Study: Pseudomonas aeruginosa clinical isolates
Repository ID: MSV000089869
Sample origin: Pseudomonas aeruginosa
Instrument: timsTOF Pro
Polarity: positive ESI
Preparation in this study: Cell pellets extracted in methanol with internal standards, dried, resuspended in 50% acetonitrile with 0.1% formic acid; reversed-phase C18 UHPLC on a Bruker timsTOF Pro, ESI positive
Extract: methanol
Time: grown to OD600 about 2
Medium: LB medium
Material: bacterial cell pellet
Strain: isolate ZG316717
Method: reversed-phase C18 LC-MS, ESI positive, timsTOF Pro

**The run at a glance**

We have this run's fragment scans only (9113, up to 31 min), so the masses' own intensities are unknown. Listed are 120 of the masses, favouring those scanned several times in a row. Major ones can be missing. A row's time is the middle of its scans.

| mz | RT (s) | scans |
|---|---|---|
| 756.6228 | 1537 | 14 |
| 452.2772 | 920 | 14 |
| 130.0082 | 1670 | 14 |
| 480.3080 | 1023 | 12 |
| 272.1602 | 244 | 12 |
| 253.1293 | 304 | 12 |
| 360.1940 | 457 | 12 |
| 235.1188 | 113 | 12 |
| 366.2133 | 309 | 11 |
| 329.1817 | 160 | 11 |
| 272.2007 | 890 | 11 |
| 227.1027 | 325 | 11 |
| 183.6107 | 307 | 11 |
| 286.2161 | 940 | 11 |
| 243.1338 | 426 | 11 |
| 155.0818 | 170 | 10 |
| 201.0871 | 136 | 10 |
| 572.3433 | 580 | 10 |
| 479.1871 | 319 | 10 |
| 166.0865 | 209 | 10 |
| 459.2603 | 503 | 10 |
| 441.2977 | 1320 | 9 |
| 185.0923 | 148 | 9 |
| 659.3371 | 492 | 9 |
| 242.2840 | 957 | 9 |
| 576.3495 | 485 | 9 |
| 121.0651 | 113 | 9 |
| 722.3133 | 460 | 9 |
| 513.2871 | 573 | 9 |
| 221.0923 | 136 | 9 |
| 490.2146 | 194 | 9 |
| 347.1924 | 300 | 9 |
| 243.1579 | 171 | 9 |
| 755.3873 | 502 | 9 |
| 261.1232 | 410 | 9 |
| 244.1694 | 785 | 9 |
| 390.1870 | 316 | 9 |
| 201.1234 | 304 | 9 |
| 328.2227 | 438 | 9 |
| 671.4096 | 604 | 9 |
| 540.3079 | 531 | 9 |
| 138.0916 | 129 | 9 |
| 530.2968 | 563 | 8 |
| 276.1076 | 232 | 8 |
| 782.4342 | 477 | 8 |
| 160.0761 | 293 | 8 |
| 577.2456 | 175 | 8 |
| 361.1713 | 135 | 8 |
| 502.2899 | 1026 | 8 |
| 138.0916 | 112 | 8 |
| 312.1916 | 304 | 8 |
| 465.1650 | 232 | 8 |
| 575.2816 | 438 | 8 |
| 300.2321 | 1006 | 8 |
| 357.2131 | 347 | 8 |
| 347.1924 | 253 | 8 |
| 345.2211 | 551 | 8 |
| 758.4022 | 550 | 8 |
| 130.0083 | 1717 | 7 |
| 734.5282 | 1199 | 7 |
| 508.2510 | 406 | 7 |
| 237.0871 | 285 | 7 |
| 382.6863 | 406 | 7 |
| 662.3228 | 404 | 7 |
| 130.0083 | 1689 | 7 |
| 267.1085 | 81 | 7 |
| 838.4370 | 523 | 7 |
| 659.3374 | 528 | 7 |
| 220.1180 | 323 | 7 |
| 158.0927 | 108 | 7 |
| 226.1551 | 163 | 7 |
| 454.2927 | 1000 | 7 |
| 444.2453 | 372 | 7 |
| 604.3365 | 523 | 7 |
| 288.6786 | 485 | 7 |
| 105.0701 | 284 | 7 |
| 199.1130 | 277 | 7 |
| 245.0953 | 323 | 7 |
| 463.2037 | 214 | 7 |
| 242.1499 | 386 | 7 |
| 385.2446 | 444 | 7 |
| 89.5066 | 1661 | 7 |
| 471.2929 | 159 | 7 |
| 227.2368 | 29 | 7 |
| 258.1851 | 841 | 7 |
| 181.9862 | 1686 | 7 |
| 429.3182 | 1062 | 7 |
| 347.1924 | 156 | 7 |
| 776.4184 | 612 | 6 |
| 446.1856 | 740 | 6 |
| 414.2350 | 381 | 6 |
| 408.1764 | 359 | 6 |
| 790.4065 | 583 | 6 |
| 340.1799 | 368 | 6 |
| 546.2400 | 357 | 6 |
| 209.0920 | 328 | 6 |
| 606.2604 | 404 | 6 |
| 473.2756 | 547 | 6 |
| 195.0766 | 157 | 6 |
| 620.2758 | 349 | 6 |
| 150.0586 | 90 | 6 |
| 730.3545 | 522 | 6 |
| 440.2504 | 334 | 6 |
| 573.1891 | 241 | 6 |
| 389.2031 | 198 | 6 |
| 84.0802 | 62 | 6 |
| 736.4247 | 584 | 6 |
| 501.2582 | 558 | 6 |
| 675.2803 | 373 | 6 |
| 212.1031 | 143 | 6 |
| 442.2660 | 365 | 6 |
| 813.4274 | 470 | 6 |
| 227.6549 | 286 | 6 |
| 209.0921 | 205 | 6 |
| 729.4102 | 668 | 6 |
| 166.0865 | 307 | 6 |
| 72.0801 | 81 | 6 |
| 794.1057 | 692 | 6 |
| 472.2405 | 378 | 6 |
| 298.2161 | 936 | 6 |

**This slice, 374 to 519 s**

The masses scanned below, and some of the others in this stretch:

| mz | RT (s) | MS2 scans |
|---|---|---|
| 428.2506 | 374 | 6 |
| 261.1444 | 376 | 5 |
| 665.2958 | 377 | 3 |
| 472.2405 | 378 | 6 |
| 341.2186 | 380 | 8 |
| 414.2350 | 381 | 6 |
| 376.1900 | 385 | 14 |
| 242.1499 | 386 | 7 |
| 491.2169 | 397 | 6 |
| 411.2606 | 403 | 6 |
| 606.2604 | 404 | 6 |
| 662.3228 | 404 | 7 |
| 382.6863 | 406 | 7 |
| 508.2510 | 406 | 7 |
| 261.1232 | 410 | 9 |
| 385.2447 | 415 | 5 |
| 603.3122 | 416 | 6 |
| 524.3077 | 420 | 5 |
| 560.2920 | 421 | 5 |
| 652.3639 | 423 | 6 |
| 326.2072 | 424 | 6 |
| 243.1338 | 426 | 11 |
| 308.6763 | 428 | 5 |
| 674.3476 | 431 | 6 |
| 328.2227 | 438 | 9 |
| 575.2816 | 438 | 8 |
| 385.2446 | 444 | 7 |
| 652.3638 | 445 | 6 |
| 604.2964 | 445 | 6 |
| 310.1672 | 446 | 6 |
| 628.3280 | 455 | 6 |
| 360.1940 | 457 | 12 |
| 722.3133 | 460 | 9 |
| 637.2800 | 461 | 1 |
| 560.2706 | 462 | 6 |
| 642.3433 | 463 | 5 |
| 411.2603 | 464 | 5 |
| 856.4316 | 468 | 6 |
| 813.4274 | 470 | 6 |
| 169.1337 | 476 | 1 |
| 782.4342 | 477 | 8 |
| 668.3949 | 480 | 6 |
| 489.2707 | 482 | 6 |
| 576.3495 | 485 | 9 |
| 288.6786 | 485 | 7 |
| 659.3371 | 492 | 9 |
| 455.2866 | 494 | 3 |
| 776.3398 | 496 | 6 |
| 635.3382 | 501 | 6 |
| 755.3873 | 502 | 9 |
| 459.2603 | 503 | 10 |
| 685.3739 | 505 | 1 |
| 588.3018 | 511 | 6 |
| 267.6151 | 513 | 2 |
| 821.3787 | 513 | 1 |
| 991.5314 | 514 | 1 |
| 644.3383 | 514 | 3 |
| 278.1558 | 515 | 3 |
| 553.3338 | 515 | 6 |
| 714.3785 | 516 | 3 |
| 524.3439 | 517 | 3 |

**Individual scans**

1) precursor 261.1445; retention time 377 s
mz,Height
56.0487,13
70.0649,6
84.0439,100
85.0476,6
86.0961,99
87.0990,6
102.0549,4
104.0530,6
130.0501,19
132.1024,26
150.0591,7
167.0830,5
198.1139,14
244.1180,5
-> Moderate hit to gamma-Glutamylleucine, CC(C)CC(NC(=O)CCC(N)C(=O)O)C(=O)O; C11H20N2O5 as [M+H]+. The formula is firmer than the structure. Compound class: Carboxylic acids and derivatives.
Peak formulas, by exact mass: 56.0487 C3H6N+ | 84.0439 C4H6NO+ (loss of C7H15NO4) | 86.0961 C5H12N+ (loss of C6H9NO5) | 102.0549 C4H8NO2+ (loss of C7H13NO3) | 130.0501 C5H8NO3+ (loss of C6H13NO2) | 132.1024 C6H14NO2+ (loss of C5H7NO3) | 244.1180 C11H18NO5+ (loss of NH3)

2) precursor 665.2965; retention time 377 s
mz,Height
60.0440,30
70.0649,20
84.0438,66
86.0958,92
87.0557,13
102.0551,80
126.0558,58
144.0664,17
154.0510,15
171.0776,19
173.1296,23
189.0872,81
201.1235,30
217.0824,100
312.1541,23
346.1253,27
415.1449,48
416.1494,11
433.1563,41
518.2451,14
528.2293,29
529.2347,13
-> C26H45N6O14+; most likely C26H44N6O14 as [M+H]+. No structure assigned. Estimated probability 0.94. Class: Polypeptides.
Peak formulas, by exact mass: 60.0440 C2H6NO+ | 70.0649 C4H8N+ | 84.0438 C4H6NO+ | 86.0958 C5H12N+ | 87.0557 C3H7N2O+ | 102.0551 C4H8NO2+ | 126.0558 C6H8NO2+ | 144.0664 C6H10NO3+ | 189.0872 C7H13N2O4+ | 201.1235 C9H17N2O3+ | 346.1253 C13H20N3O8+

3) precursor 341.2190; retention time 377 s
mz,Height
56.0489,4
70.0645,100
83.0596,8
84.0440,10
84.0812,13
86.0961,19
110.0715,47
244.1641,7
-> C16H29N4O4+; most likely C16H28N4O4 as [M+H]+. No structure assigned. Estimated probability 0.96.
Peak formulas, by exact mass: 56.0489 C3H6N+ | 70.0645 C4H8N+ | 83.0596 C4H7N2+ | 84.0440 C4H6NO+ | 84.0812 C5H10N+ | 86.0961 C5H12N+ | 110.0715 C5H8N3+

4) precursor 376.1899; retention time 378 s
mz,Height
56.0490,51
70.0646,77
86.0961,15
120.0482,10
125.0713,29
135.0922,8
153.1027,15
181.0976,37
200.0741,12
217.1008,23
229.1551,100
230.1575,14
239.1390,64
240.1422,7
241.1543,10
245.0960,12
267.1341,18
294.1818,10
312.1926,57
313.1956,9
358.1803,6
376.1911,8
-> C16H30N3O5S+; most likely C16H29N3O5S as [M+H]+. No structure assigned. Estimated probability 0.99.
Peak formulas, by exact mass: 56.0490 C3H6N+ | 70.0646 C4H8N+ | 86.0961 C5H12N+ | 120.0482 C4H10NOS+ | 125.0713 C6H9N2O+ | 135.0922 C8H11N2+ | 153.1027 C8H13N2O+ | 181.0976 C9H13N2O2+ (loss of C7H17NO3S) | 200.0741 C9H14NO2S+ (loss of C7H16N2O3) | 217.1008 C9H17N2O2S+ (loss of C7H13NO3) | 229.1551 C11H21N2O3+ (loss of C5H9NO2S) | 239.1390 C12H19N2O3+ (loss of C4H11NO2S) | 241.1543 C12H21N2O3+ (loss of C4H9NO2S) | 245.0960 C10H17N2O3S+ (loss of C6H13NO2) | 267.1341 C13H19N2O4+ | 294.1818 C15H24N3O3+ | 312.1926 C15H26N3O4+ (loss of CH4OS) | 358.1803 C16H28N3O4S+ (loss of H2O) | 376.1911 precursor
Possible structures for C16H29N3O5S [M+H]+ (probability): 0.12 CCC(C)C(NC(=O)C1CCCN1C(=O)C(N)CCS(C)=O)C(=O)O (in silico) | 0.06 CC(C)CC(NC(=O)C1CCCN1C(=O)C(N)CCS(C)=O)C(=O)O (in silico) | 0.82 other

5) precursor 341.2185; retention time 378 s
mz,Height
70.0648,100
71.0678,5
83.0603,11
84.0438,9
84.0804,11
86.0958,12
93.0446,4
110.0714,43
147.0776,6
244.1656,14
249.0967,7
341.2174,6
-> C16H29N4O4+; most likely C16H28N4O4 as [M+H]+. No structure assigned. Estimated probability 0.97.
Peak formulas, by exact mass: 70.0648 C4H8N+ | 83.0603 C4H7N2+ | 84.0438 C4H6NO+ | 84.0804 C5H10N+ | 86.0958 C5H12N+ | 93.0446 C5H5N2+ | 110.0714 C5H8N3+ | 244.1656 C11H22N3O3+ (loss of C5H7NO) | 341.2174 precursor

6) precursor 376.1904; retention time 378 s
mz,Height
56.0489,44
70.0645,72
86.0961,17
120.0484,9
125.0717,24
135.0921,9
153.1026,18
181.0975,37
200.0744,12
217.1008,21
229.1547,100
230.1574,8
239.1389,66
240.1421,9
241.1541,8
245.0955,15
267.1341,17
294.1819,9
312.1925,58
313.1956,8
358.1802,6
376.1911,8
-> C16H30N3O5S+; most likely C16H29N3O5S as [M+H]+. No structure assigned. Estimated probability 0.99.
Peak formulas, by exact mass: 56.0489 C3H6N+ | 70.0645 C4H8N+ | 86.0961 C5H12N+ | 120.0484 C4H10NOS+ | 125.0717 C6H9N2O+ | 135.0921 C8H11N2+ | 153.1026 C8H13N2O+ | 181.0975 C9H13N2O2+ (loss of C7H17NO3S) | 200.0744 C9H14NO2S+ (loss of C7H16N2O3) | 217.1008 C9H17N2O2S+ (loss of C7H13NO3) | 229.1547 C11H21N2O3+ (loss of C5H9NO2S) | 239.1389 C12H19N2O3+ (loss of C4H11NO2S) | 241.1541 C12H21N2O3+ (loss of C4H9NO2S) | 245.0955 C10H17N2O3S+ (loss of C6H13NO2) | 267.1341 C13H19N2O4+ | 294.1819 C15H24N3O3+ | 312.1925 C15H26N3O4+ (loss of CH4OS) | 358.1802 C16H28N3O4S+ (loss of H2O) | 376.1911 precursor
Possible structures for C16H29N3O5S [M+H]+ (probability): 0.12 CCC(C)C(NC(=O)C1CCCN1C(=O)C(N)CCS(C)=O)C(=O)O (in silico) | 0.06 CC(C)CC(NC(=O)C1CCCN1C(=O)C(N)CCS(C)=O)C(=O)O (in silico) | 0.82 other

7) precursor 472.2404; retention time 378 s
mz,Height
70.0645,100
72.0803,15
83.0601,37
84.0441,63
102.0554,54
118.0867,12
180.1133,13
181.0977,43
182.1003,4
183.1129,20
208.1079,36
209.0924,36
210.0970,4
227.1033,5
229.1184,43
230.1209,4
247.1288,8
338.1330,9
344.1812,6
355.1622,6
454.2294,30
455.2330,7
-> C20H34N5O8+; most likely C20H33N5O8 as [M+H]+. No structure assigned. Estimated probability 1.00.
Peak formulas, by exact mass: 70.0645 C4H8N+ | 72.0803 C4H10N+ | 83.0601 C4H7N2+ | 84.0441 C4H6NO+ | 102.0554 C4H8NO2+ | 118.0867 C5H12NO2+ | 180.1133 C9H14N3O+ | 181.0977 C9H13N2O2+ | 183.1129 C9H15N2O2+ | 208.1079 C10H14N3O2+ | 209.0924 C10H13N2O3+ | 227.1033 C10H15N2O4+ | 229.1184 C10H17N2O4+ | 247.1288 C10H19N2O5+ | 338.1330 C15H20N3O6+ (loss of C5H14N2O2) | 344.1812 C15H26N3O6+ (loss of C5H8N2O2) | 355.1622 C15H23N4O6+ (loss of C5H11NO2) | 454.2294 C20H32N5O7+ (loss of H2O)
Possible structures for C20H33N5O8 [M+H]+ (probability): 0.12 CC(C)C(NC(=O)C(CCC(=O)O)NC(=O)C1CCCN1C(=O)C(N)CCC(N)=O)C(=O)O (in silico) | 0.88 other

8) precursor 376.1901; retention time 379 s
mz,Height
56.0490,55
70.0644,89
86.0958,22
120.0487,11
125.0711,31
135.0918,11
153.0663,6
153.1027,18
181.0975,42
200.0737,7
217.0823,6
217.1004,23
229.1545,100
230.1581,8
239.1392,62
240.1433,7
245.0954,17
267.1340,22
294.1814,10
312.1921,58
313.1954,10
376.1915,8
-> C16H30N3O5S+; most likely C16H29N3O5S as [M+H]+. No structure assigned. Estimated probability 0.99.
Peak formulas, by exact mass: 56.0490 C3H6N+ | 70.0644 C4H8N+ | 86.0958 C5H12N+ | 120.0487 C4H10NOS+ | 125.0711 C6H9N2O+ | 135.0918 C8H11N2+ | 153.0663 C7H9N2O2+ | 153.1027 C8H13N2O+ | 181.0975 C9H13N2O2+ (loss of C7H17NO3S) | 200.0737 C9H14NO2S+ (loss of C7H16N2O3) | 217.0823 C8H13N2O5+ (loss of C8H17NS) | 217.1004 C9H17N2O2S+ (loss of C7H13NO3) | 229.1545 C11H21N2O3+ (loss of C5H9NO2S) | 239.1392 C12H19N2O3+ (loss of C4H11NO2S) | 245.0954 C10H17N2O3S+ (loss of C6H13NO2) | 267.1340 C13H19N2O4+ | 294.1814 C15H24N3O3+ | 312.1921 C15H26N3O4+ (loss of CH4OS) | 376.1915 precursor
Possible structures for C16H29N3O5S [M+H]+ (probability): 0.12 CCC(C)C(NC(=O)C1CCCN1C(=O)C(N)CCS(C)=O)C(=O)O (in silico) | 0.06 CC(C)CC(NC(=O)C1CCCN1C(=O)C(N)CCS(C)=O)C(=O)O (in silico) | 0.82 other

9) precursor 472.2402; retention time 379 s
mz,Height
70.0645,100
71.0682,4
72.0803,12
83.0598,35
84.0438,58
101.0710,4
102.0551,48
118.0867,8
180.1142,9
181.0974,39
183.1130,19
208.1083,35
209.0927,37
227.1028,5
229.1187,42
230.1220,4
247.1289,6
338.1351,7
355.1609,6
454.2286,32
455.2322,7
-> C20H34N5O8+; most likely C20H33N5O8 as [M+H]+. No structure assigned. Estimated probability 1.00.
Peak formulas, by exact mass: 70.0645 C4H8N+ | 72.0803 C4H10N+ | 83.0598 C4H7N2+ | 84.0438 C4H6NO+ | 101.0710 C4H9N2O+ | 102.0551 C4H8NO2+ | 118.0867 C5H12NO2+ | 181.0974 C9H13N2O2+ | 183.1130 C9H15N2O2+ | 208.1083 C10H14N3O2+ | 209.0927 C10H13N2O3+ | 227.1028 C10H15N2O4+ | 229.1187 C10H17N2O4+ | 247.1289 C10H19N2O5+ | 338.1351 C15H20N3O6+ (loss of C5H14N2O2) | 355.1609 C15H23N4O6+ (loss of C5H11NO2) | 454.2286 C20H32N5O7+ (loss of H2O)
Possible structures for C20H33N5O8 [M+H]+ (probability): 0.12 CC(C)C(NC(=O)C(CCC(=O)O)NC(=O)C1CCCN1C(=O)C(N)CCC(N)=O)C(=O)O (in silico) | 0.88 other

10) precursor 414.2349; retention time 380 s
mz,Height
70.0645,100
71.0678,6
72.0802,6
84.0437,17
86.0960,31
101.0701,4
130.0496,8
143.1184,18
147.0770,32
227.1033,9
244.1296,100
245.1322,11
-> C18H32N5O6+; most likely C18H31N5O6 as [M+H]+. No structure assigned. Estimated probability 0.97. Class: Polypeptides.
Peak formulas, by exact mass: 70.0645 C4H8N+ | 72.0802 C4H10N+ | 84.0437 C4H6NO+ | 86.0960 C5H12N+ | 130.0496 C5H8NO3+ | 143.1184 C7H15N2O+ | 147.0770 C5H11N2O3+ | 227.1033 C10H15N2O4+ (loss of C8H17N3O2) | 244.1296 C10H18N3O4+ (loss of C8H14N2O2)
Possible structures for C18H31N5O6 [M+H]+ (probability): 0.06 CC(C)CC(NC(=O)CN)C(=O)N1CCCC1C(=O)NC(CCC(N)=O)C(=O)O (in silico) | 0.05 CCC(C)C(NC(=O)CN)C(=O)N1CCCC1C(=O)NC(CCC(N)=O)C(=O)O (in silico) | 0.89 other

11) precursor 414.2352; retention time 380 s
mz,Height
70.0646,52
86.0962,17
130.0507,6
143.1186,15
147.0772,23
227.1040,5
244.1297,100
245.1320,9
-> C18H32N5O6+; most likely C18H31N5O6 as [M+H]+. No structure assigned. Estimated probability 1.00. Class: Polypeptides.
Peak formulas, by exact mass: 70.0646 C4H8N+ | 86.0962 C5H12N+ | 130.0507 C5H8NO3+ | 143.1186 C7H15N2O+ | 147.0772 C5H11N2O3+ | 227.1040 C10H15N2O4+ (loss of C8H17N3O2) | 244.1297 C10H18N3O4+ (loss of C8H14N2O2)
Possible structures for C18H31N5O6 [M+H]+ (probability): 0.06 CC(C)CC(NC(=O)CN)C(=O)N1CCCC1C(=O)NC(CCC(N)=O)C(=O)O (in silico) | 0.05 CCC(C)C(NC(=O)CN)C(=O)N1CCCC1C(=O)NC(CCC(N)=O)C(=O)O (in silico) | 0.89 other

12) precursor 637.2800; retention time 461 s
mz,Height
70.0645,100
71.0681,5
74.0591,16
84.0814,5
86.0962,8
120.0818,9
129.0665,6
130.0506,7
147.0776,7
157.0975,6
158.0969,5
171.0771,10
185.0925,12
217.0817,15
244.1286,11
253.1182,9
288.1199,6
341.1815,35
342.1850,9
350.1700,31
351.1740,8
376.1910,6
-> C28H41N6O11+; most likely C28H40N6O11 as [M+H]+. No structure assigned. Estimated probability 0.90. Class: Polypeptides.
Peak formulas, by exact mass: 70.0645 C4H8N+ | 84.0814 C5H10N+ | 86.0962 C5H12N+ | 120.0818 C8H10N+ | 129.0665 C5H9N2O2+ | 130.0506 C5H8NO3+ | 157.0975 C7H13N2O2+ | 158.0969 C11H12N+ | 171.0771 C7H11N2O3+ | 185.0925 C8H13N2O3+ | 217.0817 C8H13N2O5+ | 244.1286 C10H18N3O4+ | 253.1182 C12H17N2O4+ | 288.1199 C11H18N3O6+
Possible structures for C28H40N6O11 [M+H]+ (probability): 0.15 CC(NC(=O)C(CC(=O)O)NC(=O)C(N)C(C)O)C(=O)N1CCCC1C(=O)NC(CO)C(=O)NC(Cc1ccccc1)C(=O)O (in silico) | 0.85 other

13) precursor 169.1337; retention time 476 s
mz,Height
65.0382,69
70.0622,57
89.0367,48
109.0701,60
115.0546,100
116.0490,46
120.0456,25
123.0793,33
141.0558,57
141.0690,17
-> Small ions: 65.0382 C5H5+.

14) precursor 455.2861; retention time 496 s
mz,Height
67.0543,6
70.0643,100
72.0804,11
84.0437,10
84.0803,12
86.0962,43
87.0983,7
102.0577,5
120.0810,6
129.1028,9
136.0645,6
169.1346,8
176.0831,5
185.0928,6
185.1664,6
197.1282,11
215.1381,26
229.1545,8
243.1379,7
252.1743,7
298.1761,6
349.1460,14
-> Small ions: 129.1028 C6H13N2O+, 120.0810 C8H10N+, 86.0962 C5H12N+, 84.0803 C5H10N+, 84.0437 C4H6NO+, 72.0804 C4H10N+, 70.0643 C4H8N+, 67.0543 C5H7+. Often a marker: 86.0962 (leucine or isoleucine immonium), 70.0643 (proline immonium); isomers are possible. Candidate ion formulas, none certain: C22H39N4O6+ 0.11.

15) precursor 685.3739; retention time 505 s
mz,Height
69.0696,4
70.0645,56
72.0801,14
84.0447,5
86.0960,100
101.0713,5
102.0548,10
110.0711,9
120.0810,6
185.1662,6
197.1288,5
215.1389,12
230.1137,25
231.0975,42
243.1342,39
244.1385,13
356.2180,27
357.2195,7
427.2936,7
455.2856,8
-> C31H53N6O11+; most likely C31H52N6O11 as [M+H]+. No structure assigned. Estimated probability 0.83. Class: Carboxylic acids and derivatives.
Peak formulas, by exact mass: 69.0696 C5H9+ | 70.0645 C4H8N+ | 72.0801 C4H10N+ | 84.0447 C4H6NO+ | 86.0960 C5H12N+ | 101.0713 C4H9N2O+ | 102.0548 C4H8NO2+ | 110.0711 C5H8N3+ | 120.0810 C8H10N+ | 197.1288 C10H17N2O2+ | 215.1389 C10H19N2O3+ | 230.1137 C9H16N3O4+ | 231.0975 C9H15N2O5+ | 356.2180 C17H30N3O5+

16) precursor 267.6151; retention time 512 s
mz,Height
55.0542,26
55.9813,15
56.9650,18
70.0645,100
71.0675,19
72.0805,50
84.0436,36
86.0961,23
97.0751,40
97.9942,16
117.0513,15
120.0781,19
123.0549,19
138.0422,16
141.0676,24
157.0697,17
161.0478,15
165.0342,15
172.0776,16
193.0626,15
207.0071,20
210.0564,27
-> Small ions: 55.0542 C4H7+.

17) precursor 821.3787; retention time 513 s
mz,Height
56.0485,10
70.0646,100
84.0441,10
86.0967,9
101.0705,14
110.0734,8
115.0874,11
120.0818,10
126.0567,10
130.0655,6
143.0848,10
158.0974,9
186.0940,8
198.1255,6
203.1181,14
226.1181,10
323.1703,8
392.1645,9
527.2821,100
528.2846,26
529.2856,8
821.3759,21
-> Small ions: 143.0848 C11H11+, 130.0655 C9H8N+, 115.0874 C5H11N2O+, 101.0705 C4H9N2O+, 86.0967 C5H12N+, 84.0441 C4H6NO+, 70.0646 C4H8N+. Often a marker: 70.0646 (proline immonium); isomers are possible.

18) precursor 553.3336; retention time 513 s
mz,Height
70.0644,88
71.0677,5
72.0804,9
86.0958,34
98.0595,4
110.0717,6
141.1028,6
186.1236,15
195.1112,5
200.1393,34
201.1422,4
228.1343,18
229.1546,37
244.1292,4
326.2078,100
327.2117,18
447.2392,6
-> [M+H]+ of C26H44N6O7; a weak lead is CCC(C)C(NC(=O)C(N)CC(N)=O)C(=O)N1CCCC1C(=O)N1CCCC1C(=O)NC(CC(C)C)C(=O)O or something close to it. Estimated probability 0.53. Class: Polypeptides.
Peak formulas, by exact mass: 70.0644 C4H8N+ | 72.0804 C4H10N+ | 86.0958 C5H12N+ | 98.0595 C5H8NO+ | 110.0717 C5H8N3+ | 141.1028 C7H13N2O+ | 186.1236 C8H16N3O2+ | 200.1393 C9H18N3O2+ | 228.1343 C10H18N3O3+ | 229.1546 C11H21N2O3+ | 244.1292 C10H18N3O4+ | 326.2078 C16H28N3O4+

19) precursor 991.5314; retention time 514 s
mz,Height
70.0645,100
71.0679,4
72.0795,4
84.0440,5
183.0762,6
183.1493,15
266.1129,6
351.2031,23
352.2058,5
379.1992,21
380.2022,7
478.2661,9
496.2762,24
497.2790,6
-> Small ions: 84.0440 C4H6NO+, 70.0645 C4H8N+. Often a marker: 70.0645 (proline immonium); isomers are possible.

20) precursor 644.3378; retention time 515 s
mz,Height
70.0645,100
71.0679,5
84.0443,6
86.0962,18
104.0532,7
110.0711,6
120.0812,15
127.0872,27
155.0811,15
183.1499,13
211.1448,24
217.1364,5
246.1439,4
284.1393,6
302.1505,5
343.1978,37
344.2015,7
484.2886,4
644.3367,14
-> C31H46N7O8+; most likely C31H45N7O8 as [M+H]+. No structure assigned. Estimated probability 0.83. Class: Polypeptides.
Peak formulas, by exact mass: 70.0645 C4H8N+ | 84.0443 C4H6NO+ | 86.0962 C5H12N+ | 110.0711 C5H8N3+ | 120.0812 C8H10N+ | 127.0872 C6H11N2O+ | 155.0811 C7H11N2O2+ | 183.1499 C10H19N2O+ | 211.1448 C11H19N2O2+ | 284.1393 C16H18N3O2+ | 302.1505 C16H20N3O3+ | 343.1978 C15H27N4O5+ | 644.3367 precursor

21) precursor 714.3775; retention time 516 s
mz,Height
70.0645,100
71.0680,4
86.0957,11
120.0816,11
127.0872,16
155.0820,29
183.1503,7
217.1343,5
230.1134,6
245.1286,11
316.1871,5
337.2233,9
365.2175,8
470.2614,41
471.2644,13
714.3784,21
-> C35H52N7O9+; most likely C35H51N7O9 as [M+H]+. No structure assigned. This scan alone may not settle the call. Estimated probability 0.78.
Peak formulas, by exact mass: 70.0645 C4H8N+ | 86.0957 C5H12N+ | 120.0816 C8H10N+ | 127.0872 C6H11N2O+ | 155.0820 C7H11N2O2+ | 217.1343 C13H17N2O+ | 230.1134 C9H16N3O4+ | 245.1286 C14H17N2O2+ | 470.2614 C21H36N5O7+ | 714.3784 precursor
Possible structures for C35H51N7O9 [M+H]+ (probability): 0.10 CCC(C)C(NC(=O)C1CCCN1C(=O)CNC(=O)C1CCCN1C(=O)C(Cc1ccccc1)NC(=O)C1CCCN1)C(=O)NC(CO)C(=O)O (in silico) | 0.90 other

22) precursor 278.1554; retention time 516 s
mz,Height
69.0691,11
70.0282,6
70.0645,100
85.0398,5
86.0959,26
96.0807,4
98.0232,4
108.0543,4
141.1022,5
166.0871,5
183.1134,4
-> Small ions: 86.0959 C5H12N+, 85.0398 C3H5N2O+, 70.0645 C4H8N+, 70.0282 C3H4NO+, 69.0691 C5H9+. Often a marker: 86.0959 (leucine or isoleucine immonium), 70.0645 (proline immonium); isomers are possible.

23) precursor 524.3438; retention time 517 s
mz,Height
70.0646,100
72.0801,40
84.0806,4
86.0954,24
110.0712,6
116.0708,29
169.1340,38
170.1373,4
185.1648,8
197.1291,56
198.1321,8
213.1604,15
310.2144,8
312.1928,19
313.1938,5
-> [M+H]+ of C26H45N5O6; a weak lead is CC(C)CC(NC(=O)C(N)C(C)C)C(=O)N1CCCC1C(=O)NC(C(=O)N1CCCC1C(=O)O)C(C)C or something close to it. Estimated probability 0.59. Class: Polypeptides.
Peak formulas, by exact mass: 70.0646 C4H8N+ | 72.0801 C4H10N+ | 84.0806 C5H10N+ | 110.0712 C5H8N3+ | 116.0708 C5H10NO2+ | 169.1340 C9H17N2O+ | 185.1648 C10H21N2O+ | 197.1291 C10H17N2O2+ | 213.1604 C11H21N2O2+ | 312.1928 C15H26N3O4+

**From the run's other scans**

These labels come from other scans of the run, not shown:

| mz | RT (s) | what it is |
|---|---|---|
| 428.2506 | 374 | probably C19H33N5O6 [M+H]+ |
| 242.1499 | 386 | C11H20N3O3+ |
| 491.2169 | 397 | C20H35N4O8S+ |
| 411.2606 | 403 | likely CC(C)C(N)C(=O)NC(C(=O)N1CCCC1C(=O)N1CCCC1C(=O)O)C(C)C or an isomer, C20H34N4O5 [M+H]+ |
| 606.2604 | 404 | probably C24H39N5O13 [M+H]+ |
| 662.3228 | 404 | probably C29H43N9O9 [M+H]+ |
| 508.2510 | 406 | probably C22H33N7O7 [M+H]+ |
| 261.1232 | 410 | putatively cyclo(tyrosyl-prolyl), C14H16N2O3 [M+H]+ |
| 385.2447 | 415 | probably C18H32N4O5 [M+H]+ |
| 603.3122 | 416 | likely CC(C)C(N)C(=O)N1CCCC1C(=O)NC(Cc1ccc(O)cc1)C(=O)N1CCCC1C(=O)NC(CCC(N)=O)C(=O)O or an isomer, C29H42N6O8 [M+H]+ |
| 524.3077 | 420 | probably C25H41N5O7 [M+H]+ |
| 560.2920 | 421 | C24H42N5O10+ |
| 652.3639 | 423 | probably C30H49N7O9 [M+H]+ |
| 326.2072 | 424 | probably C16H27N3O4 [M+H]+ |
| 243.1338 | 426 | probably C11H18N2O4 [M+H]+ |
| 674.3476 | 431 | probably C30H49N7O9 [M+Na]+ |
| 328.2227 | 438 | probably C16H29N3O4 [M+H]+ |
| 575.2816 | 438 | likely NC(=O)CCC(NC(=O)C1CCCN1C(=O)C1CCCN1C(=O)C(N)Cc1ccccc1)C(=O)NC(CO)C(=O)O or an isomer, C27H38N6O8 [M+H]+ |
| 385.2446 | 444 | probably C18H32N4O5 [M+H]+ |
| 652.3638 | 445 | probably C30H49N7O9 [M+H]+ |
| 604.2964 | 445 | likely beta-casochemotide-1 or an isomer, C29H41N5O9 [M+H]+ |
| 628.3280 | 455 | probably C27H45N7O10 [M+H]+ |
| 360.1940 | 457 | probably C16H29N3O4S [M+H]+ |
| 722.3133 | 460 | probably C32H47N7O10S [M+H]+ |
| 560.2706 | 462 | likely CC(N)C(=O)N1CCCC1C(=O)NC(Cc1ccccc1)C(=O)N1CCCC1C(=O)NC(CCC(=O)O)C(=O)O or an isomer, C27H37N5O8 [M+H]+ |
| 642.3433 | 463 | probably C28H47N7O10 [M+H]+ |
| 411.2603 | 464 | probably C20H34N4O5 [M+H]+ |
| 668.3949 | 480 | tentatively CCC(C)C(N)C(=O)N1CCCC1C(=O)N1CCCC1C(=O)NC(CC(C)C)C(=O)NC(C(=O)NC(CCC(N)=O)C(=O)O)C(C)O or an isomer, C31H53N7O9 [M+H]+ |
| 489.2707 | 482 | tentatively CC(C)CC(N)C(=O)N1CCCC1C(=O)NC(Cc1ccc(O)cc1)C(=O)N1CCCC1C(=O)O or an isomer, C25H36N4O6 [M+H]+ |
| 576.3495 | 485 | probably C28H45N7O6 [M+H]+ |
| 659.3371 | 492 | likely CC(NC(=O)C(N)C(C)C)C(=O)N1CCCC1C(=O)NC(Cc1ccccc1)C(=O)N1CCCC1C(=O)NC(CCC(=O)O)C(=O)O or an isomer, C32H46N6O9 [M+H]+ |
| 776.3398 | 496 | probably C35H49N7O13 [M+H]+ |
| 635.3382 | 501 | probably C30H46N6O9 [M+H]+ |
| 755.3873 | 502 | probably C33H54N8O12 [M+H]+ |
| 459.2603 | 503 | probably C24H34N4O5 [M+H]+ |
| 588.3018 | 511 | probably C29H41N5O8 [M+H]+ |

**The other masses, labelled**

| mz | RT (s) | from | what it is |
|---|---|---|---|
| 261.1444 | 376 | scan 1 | tentatively gamma-Glutamylleucine or an isomer, C11H20N2O5 [M+H]+ |
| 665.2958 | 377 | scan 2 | probably C26H44N6O14 [M+H]+ |
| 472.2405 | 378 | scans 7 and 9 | probably C20H33N5O8 [M+H]+ |
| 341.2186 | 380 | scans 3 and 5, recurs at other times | probably C16H28N4O4 [M+H]+ (perhaps background, or a peak's tail) |
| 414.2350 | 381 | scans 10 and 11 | probably C18H31N5O6 [M+H]+ |
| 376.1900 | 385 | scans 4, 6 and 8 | probably C16H29N3O5S [M+H]+ |
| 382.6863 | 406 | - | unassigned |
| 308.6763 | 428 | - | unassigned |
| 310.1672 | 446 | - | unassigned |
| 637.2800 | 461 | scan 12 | probably C28H40N6O11 [M+H]+ |
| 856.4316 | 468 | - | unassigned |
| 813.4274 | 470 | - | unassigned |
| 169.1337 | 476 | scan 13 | unassigned |
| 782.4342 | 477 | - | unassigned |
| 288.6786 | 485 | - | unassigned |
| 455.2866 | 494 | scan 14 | unassigned |
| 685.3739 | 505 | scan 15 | probably C31H52N6O11 [M+H]+ |
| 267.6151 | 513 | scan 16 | unassigned |
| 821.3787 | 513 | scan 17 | unassigned |
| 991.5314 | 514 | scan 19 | unassigned |
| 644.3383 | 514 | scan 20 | probably C31H45N7O8 [M+H]+ |
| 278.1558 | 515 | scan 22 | unassigned |
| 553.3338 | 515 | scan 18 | tentatively CCC(C)C(NC(=O)C(N)CC(N)=O)C(=O)N1CCCC1C(=O)N1CCCC1C(=O)NC(CC(C)C)C(=O)O or an isomer, C26H44N6O7 [M+H]+ |
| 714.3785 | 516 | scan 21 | probably C35H51N7O9 [M+H]+ |
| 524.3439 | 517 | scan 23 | tentatively CC(C)CC(NC(=O)C(N)C(C)C)C(=O)N1CCCC1C(=O)NC(C(=O)N1CCCC1C(=O)O)C(C)C or an isomer, C26H45N5O6 [M+H]+ |